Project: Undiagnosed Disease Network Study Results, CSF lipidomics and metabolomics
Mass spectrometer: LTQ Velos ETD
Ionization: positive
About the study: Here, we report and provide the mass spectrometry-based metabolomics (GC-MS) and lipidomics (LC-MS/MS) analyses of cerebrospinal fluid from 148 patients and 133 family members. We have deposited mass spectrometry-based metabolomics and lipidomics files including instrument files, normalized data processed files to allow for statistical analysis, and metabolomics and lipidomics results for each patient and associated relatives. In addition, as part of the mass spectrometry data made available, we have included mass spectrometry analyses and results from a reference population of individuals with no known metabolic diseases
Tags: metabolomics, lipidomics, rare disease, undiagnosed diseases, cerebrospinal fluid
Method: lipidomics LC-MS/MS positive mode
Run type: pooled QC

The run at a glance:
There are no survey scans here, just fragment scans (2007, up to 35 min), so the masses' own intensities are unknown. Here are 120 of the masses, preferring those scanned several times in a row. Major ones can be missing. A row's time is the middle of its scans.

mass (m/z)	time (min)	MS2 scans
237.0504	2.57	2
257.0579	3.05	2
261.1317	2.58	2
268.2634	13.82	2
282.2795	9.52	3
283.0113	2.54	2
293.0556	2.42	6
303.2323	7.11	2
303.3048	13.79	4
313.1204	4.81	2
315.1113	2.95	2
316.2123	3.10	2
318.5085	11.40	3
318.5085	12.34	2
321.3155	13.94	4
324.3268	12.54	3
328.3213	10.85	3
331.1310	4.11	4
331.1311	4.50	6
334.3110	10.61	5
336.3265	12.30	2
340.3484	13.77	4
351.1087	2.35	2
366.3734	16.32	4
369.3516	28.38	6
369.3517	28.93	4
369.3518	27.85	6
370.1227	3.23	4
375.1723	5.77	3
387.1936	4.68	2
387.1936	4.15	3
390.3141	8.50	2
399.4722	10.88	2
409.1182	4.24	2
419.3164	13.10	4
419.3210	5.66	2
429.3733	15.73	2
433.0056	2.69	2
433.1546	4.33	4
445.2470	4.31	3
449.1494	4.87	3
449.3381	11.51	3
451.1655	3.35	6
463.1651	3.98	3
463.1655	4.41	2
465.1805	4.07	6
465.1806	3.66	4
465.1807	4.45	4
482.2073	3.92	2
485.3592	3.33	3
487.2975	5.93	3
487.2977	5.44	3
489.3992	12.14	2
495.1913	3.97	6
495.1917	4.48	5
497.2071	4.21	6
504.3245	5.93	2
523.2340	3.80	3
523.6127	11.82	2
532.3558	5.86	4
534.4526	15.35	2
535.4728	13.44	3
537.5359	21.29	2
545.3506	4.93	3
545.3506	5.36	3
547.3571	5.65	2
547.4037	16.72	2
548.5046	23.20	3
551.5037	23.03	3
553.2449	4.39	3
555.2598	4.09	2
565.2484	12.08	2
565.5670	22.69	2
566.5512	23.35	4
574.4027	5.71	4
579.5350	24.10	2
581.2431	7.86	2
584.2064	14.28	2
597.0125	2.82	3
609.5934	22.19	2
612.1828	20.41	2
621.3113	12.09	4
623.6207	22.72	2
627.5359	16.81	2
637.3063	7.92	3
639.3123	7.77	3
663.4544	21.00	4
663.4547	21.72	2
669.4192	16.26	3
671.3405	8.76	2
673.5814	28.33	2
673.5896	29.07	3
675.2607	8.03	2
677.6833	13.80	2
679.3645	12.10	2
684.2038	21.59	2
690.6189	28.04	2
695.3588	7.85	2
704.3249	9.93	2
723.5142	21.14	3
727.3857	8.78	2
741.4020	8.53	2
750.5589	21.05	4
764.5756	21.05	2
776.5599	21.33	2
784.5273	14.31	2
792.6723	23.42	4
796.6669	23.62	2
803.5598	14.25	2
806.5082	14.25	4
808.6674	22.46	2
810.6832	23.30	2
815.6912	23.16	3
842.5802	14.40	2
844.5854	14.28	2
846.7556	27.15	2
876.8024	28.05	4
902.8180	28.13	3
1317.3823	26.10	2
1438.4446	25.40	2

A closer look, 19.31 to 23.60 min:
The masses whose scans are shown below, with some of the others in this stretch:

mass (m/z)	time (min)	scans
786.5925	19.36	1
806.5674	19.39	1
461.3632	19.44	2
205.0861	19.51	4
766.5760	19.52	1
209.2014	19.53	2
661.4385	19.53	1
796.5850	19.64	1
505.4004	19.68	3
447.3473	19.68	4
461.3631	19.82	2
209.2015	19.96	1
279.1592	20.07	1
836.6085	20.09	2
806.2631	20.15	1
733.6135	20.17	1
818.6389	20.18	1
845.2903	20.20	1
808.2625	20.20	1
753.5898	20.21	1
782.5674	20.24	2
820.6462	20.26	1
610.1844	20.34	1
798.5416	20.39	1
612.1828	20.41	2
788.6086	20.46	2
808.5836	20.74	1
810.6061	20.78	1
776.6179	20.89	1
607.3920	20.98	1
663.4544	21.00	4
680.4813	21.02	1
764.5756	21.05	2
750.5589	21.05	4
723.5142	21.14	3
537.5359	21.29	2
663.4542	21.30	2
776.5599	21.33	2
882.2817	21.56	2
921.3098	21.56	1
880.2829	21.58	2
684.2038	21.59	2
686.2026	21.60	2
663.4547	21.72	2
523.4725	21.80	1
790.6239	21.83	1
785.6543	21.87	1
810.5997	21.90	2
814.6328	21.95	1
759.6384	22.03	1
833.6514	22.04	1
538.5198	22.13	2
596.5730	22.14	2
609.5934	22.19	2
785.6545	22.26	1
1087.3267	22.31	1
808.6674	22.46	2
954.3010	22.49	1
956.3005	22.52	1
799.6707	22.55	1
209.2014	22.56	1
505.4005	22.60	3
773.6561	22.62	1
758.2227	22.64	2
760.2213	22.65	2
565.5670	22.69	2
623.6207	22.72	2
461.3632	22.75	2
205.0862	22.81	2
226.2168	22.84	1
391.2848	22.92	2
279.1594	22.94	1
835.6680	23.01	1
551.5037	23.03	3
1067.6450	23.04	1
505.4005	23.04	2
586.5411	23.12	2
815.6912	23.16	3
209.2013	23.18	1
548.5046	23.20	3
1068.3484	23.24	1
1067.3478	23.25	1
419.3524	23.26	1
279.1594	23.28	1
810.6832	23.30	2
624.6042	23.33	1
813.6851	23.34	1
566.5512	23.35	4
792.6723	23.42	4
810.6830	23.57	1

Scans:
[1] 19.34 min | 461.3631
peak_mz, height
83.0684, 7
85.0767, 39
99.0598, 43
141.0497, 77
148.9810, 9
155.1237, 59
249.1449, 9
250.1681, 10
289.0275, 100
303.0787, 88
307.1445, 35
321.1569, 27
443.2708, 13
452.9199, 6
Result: Ion formula C29H49O4+; adduct and structure open. This scan alone may not settle the call. Much of the strong signal is not assigned to this ion.

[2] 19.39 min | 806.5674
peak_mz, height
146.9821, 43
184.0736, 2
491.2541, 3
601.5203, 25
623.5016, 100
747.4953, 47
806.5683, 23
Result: Mass differences fit C3H9N to 747.4953. Assigned ions: 747.4953 C41H73NaO8P+, 146.9821 C2H5NaO4P+. Likely the lipid PC 36:3 (C44H82NO8P, [M+Na]+).

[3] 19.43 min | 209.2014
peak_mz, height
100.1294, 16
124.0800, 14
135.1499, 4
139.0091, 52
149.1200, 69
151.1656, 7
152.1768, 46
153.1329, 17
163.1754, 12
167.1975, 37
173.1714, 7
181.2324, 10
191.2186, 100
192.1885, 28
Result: Ion formula C13H25N2+; adduct and structure open. This scan alone may not settle the call.

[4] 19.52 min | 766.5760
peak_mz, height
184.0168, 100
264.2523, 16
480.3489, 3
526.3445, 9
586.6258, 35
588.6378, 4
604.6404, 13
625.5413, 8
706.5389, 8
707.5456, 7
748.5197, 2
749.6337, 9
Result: Likely the lipid PC 36:3 (C44H82NO8P, [M+H-H2O]+).

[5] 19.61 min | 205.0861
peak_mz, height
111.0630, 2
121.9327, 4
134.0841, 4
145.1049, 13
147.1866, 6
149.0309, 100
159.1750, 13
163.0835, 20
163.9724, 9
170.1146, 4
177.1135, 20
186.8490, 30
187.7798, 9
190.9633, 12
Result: Best ion formula, uncertain: C12H13O3+. This scan alone may not settle the call. Much of the strong signal is not assigned to this ion.

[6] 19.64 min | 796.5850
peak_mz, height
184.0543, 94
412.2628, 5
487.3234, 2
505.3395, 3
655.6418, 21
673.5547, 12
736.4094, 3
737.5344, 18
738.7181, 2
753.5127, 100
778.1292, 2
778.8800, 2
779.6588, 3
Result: Best ion formula, uncertain: C45H83NO8P+. Much of the strong signal is not assigned to this ion.

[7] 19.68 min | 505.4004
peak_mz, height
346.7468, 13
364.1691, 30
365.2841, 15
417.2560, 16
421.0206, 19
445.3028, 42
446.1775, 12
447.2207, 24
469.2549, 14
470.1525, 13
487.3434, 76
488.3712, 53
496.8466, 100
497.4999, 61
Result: Best ion formula, uncertain: C30H53N2O4+. This scan alone may not settle the call.

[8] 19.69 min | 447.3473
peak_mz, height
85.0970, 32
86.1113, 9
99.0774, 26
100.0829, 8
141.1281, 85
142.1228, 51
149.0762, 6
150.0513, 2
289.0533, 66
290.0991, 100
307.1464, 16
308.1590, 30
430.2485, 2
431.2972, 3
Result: Best ion formula, uncertain: C28H47O4+. Much of the strong signal is not assigned to this ion.

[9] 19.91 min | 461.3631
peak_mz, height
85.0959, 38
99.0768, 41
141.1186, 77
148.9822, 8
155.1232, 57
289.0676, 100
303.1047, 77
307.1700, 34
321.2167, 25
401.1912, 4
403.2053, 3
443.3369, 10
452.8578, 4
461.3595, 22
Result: Ion formula C29H49O4+; adduct and structure open. This scan alone may not settle the call. Much of the strong signal is not assigned to this ion.

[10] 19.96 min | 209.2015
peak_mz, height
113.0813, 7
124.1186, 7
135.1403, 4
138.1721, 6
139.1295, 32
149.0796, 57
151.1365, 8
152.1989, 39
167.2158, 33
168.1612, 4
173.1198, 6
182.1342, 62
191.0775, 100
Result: Ion formula C13H25N2+; adduct and structure open. This scan alone may not settle the call.

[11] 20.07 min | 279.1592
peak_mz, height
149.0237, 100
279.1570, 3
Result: Ion C16H23O4+, likely [M+H]+ of C16H22O4; structure open. Class: Benzene and substituted derivatives.
Structure candidates for C16H22O4 [M+H]+, most likely first: Dibutyl phthalate, CCCCOC(=O)c1ccccc1C(=O)OCCCC: 35%; Diisobutyl phthalate, CC(C)COC(=O)c1ccccc1C(=O)OCC(C)C: 7%; Octyl hydrogen phthalate, CCCCCCCCOC(=O)c1ccccc1C(=O)O: 6%; MEHP, CCCCC(CC)COC(=O)c1ccccc1C(=O)O: 5%; other: 47%

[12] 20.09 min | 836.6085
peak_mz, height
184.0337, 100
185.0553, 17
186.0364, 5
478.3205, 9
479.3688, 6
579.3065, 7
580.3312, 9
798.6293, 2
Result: Best ion formula, uncertain: C48H85NO8P+. The selected precursor is its M+2 isotope peak.

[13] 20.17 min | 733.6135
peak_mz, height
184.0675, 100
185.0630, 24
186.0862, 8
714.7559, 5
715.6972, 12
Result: Best ion formula, uncertain: C42H86O7P+. This scan alone may not settle the call. Much of the strong signal is not assigned to this ion.

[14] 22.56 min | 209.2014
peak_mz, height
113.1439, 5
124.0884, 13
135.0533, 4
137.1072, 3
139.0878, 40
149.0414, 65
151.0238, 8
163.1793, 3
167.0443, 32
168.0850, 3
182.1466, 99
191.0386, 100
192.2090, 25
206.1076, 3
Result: Ion formula C13H25N2+; adduct and structure open. This scan alone may not settle the call.

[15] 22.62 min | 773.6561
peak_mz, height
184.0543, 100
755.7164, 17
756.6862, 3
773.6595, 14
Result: Best ion formula, uncertain: C44H90N2O6P+. This scan alone may not settle the call. Much of the strong signal is not assigned to this ion.

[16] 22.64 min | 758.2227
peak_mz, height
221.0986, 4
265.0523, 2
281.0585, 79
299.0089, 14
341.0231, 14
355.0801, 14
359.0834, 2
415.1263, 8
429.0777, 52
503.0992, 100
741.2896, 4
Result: Likely siloxane background ion.

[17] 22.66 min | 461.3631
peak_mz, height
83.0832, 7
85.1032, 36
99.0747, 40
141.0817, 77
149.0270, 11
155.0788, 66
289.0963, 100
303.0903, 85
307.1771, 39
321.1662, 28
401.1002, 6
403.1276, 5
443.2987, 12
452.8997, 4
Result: Ion formula C29H49O4+; adduct and structure open. This scan alone may not settle the call. Much of the strong signal is not assigned to this ion.

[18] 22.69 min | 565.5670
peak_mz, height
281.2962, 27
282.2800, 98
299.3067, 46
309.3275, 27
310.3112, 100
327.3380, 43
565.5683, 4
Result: [M+H]+ of C36H72N2O2; probably N-[2-(hexadecanoylamino)ethyl]octadecanamide, CCCCCCCCCCCCCCCCCC(=O)NCCNC(=O)CCCCCCCCCCCCCCC or a near isomer. Class: Fatty Acyls.

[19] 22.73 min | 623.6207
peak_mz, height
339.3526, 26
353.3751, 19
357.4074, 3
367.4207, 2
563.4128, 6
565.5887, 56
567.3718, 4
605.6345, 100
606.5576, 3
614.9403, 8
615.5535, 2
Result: Likely inorganic or metal-containing ion. This scan alone may not settle the call.

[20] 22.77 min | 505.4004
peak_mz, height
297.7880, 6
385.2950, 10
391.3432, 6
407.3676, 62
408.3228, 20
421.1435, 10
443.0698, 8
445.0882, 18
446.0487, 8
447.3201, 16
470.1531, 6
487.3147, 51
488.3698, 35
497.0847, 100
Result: Best ion formula, uncertain: C30H53N2O4+.

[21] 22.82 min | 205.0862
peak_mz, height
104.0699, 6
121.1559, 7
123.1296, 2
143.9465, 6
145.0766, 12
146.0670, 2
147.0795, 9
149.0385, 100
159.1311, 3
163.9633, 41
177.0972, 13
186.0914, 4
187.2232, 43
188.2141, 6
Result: Best ion formula, uncertain: C12H13O3+.

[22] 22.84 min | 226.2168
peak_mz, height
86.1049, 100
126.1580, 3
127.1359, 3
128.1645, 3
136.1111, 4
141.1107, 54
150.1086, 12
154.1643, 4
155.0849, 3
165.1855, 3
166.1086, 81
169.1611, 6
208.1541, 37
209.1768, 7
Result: Best ion formula, uncertain: C14H28NO+. This scan alone may not settle the call. Much of the strong signal is not assigned to this ion.

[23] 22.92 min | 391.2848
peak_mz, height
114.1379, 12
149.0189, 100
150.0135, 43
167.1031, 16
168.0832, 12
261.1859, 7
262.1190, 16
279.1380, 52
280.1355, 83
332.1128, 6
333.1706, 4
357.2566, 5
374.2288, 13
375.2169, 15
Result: Best ion formula, uncertain: C24H39O4+. Much of the strong signal is not assigned to this ion.

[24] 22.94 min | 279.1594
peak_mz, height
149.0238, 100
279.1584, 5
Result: Ion C16H23O4+, likely [M+H]+ of C16H22O4; structure open. Class: Benzene and substituted derivatives.

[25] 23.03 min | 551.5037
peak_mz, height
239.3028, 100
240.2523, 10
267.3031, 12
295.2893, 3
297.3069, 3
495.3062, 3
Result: Ion formula C35H67O4+; adduct and structure open. This scan alone may not settle the call.

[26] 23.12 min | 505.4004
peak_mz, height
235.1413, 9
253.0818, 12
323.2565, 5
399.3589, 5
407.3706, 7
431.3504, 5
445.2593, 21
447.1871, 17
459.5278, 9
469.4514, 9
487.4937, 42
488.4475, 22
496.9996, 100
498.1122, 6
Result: Best ion formula, uncertain: C30H53N2O4+. This scan alone may not settle the call.

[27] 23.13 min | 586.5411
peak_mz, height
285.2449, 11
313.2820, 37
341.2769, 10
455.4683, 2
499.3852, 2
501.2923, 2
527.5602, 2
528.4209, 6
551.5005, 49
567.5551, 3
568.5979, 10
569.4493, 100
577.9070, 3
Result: Best ion formula, uncertain: C35H72NO5+.

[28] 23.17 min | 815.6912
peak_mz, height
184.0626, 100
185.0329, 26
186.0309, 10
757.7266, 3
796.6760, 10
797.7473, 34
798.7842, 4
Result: Best ion formula, uncertain: C47H94N2O6P+. The selected precursor is its M+2 isotope peak.

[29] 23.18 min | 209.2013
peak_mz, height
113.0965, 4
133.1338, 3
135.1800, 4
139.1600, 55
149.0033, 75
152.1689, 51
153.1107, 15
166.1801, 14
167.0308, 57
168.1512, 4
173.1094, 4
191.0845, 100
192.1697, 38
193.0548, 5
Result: Ion formula C13H25N2+; adduct and structure open. This scan alone may not settle the call.

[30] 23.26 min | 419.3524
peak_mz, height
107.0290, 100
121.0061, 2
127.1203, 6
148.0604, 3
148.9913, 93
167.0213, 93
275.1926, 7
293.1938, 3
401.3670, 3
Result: Best ion formula, uncertain: C27H47O3+. This scan alone may not settle the call. Much of the strong signal is not assigned to this ion.

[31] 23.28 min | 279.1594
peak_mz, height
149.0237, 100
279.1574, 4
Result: Ion C16H23O4+, likely [M+H]+ of C16H22O4; structure open. Class: Benzene and substituted derivatives.
Structure candidates for C16H22O4 [M+H]+, most likely first: Dibutyl phthalate, CCCCOC(=O)c1ccccc1C(=O)OCCCC: 30%; Diisobutyl phthalate, CC(C)COC(=O)c1ccccc1C(=O)OCC(C)C: 7%; Octyl hydrogen phthalate, CCCCCCCCOC(=O)c1ccccc1C(=O)O: 6%; other: 57%

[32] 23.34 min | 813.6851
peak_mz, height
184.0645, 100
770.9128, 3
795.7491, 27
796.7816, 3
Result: A weak lead: SM 42:2;O2, C47H93N2O6P, [M+H]+.

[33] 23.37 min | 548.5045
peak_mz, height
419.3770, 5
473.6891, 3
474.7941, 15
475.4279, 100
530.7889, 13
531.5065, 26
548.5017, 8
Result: Ion formula C35H66NO3+; adduct and structure open. This scan alone may not settle the call. Much of the strong signal is not assigned to this ion.

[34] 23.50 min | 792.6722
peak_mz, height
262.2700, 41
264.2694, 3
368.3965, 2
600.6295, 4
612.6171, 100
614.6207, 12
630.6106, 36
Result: Best ion formula, uncertain: C48H90NO7+.

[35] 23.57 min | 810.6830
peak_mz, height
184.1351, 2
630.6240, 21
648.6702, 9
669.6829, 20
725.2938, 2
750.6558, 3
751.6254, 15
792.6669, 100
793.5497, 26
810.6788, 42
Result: Best ion formula, uncertain: C48H92NO8+.

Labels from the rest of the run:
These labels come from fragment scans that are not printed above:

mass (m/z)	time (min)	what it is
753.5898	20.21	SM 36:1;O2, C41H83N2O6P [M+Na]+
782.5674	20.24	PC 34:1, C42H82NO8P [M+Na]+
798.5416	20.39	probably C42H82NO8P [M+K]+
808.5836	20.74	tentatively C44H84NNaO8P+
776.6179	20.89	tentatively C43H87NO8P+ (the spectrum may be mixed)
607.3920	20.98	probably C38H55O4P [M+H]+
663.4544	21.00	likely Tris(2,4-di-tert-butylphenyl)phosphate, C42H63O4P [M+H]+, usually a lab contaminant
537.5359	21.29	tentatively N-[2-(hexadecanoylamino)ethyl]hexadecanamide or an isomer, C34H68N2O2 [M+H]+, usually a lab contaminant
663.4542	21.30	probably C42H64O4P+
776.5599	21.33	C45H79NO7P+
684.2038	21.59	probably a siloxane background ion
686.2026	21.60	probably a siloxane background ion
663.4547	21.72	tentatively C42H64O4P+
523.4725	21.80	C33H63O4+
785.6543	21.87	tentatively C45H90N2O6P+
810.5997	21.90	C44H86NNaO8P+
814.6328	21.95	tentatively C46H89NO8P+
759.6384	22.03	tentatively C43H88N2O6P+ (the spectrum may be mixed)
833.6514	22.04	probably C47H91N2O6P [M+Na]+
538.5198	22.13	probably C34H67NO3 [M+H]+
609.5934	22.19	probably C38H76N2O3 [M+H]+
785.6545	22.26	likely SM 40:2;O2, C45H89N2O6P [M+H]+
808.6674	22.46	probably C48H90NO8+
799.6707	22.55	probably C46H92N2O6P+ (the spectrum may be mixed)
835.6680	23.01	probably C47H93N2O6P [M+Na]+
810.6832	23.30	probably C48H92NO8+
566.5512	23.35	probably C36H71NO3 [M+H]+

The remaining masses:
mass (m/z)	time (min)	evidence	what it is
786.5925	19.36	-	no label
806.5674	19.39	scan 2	likely PC 36:3, C44H82NO8P [M+Na]+
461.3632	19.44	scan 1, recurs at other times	probably C29H49O4+ (the spectrum may be mixed) (perhaps background, or a peak's tail)
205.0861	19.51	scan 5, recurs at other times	tentatively C12H13O3+ (the spectrum may be mixed) (perhaps background, or a peak's tail)
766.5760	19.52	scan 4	likely PC 36:3, C44H82NO8P [M+H-H2O]+
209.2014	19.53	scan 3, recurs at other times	probably C13H25N2+ (perhaps background, or a peak's tail)
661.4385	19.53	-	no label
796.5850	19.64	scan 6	tentatively C45H83NO8P+ (the spectrum may be mixed)
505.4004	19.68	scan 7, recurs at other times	tentatively C30H53N2O4+ (perhaps background, or a peak's tail)
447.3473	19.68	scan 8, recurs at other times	tentatively C28H47O4+ (the spectrum may be mixed) (perhaps background, or a peak's tail)
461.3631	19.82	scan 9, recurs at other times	probably C29H49O4+ (the spectrum may be mixed) (perhaps background, or a peak's tail)
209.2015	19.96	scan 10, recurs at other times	probably C13H25N2+ (perhaps background, or a peak's tail)
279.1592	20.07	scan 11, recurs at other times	probably C16H22O4 [M+H]+ (perhaps background, or a peak's tail)
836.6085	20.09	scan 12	perhaps an isotope peak of C48H85NO8P+
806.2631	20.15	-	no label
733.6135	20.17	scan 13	tentatively C42H86O7P+ (the spectrum may be mixed)
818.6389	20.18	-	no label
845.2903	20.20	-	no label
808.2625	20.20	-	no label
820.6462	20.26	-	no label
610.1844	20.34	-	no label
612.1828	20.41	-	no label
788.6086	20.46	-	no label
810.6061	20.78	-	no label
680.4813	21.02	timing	probably [M+NH4]+ of the molecule that gives 663.4544 (likely Tris(2,4-di-tert-butylphenyl)phosphate), usually a lab contaminant
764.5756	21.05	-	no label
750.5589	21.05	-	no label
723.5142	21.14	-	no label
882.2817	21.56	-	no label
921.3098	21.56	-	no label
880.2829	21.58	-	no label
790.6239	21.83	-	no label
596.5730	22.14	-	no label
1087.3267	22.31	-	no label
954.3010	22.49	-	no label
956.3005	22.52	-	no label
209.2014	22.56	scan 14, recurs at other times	probably C13H25N2+ (perhaps background, or a peak's tail)
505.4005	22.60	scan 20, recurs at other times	tentatively C30H53N2O4+ (perhaps background, or a peak's tail)
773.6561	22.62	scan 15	tentatively C44H90N2O6P+ (the spectrum may be mixed)
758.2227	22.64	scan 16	probably a siloxane background ion
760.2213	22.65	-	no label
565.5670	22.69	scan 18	likely N-[2-(hexadecanoylamino)ethyl]octadecanamide or an isomer, C36H72N2O2 [M+H]+, usually a lab contaminant
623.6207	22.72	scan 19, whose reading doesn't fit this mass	no label
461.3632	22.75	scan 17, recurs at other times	probably C29H49O4+ (the spectrum may be mixed) (perhaps background, or a peak's tail)
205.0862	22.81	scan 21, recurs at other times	tentatively C12H13O3+ (perhaps background, or a peak's tail)
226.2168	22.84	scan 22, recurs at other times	tentatively C14H28NO+ (the spectrum may be mixed) (perhaps background, or a peak's tail)
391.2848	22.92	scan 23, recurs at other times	tentatively C24H39O4+ (the spectrum may be mixed) (perhaps background, or a peak's tail)
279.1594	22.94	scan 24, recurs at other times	probably C16H22O4 [M+H]+ (perhaps background, or a peak's tail)
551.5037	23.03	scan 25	probably C35H67O4+
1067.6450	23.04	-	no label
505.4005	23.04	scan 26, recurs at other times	tentatively C30H53N2O4+ (perhaps background, or a peak's tail)
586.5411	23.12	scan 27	tentatively C35H72NO5+
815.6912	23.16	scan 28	perhaps an isotope peak of C47H94N2O6P+
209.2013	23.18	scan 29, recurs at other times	probably C13H25N2+ (perhaps background, or a peak's tail)
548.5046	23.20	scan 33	probably C35H66NO3+ (the spectrum may be mixed)
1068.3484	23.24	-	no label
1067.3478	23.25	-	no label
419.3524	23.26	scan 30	tentatively C27H47O3+ (the spectrum may be mixed)
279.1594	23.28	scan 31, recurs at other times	probably C16H22O4 [M+H]+ (perhaps background, or a peak's tail)
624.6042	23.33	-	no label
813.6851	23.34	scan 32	tentatively SM 42:2;O2, C47H93N2O6P [M+H]+
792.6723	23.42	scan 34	tentatively C48H90NO7+
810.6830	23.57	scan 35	tentatively C48H92NO8+

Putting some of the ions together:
- At 21.00 min, 2 masses probably come from one molecule, likely Tris(2,4-di-tert-butylphenyl)phosphate (C42H63O4P), usually a lab contaminant: 663.4544 [M+H]+ and 680.4813 [M+NH4]+.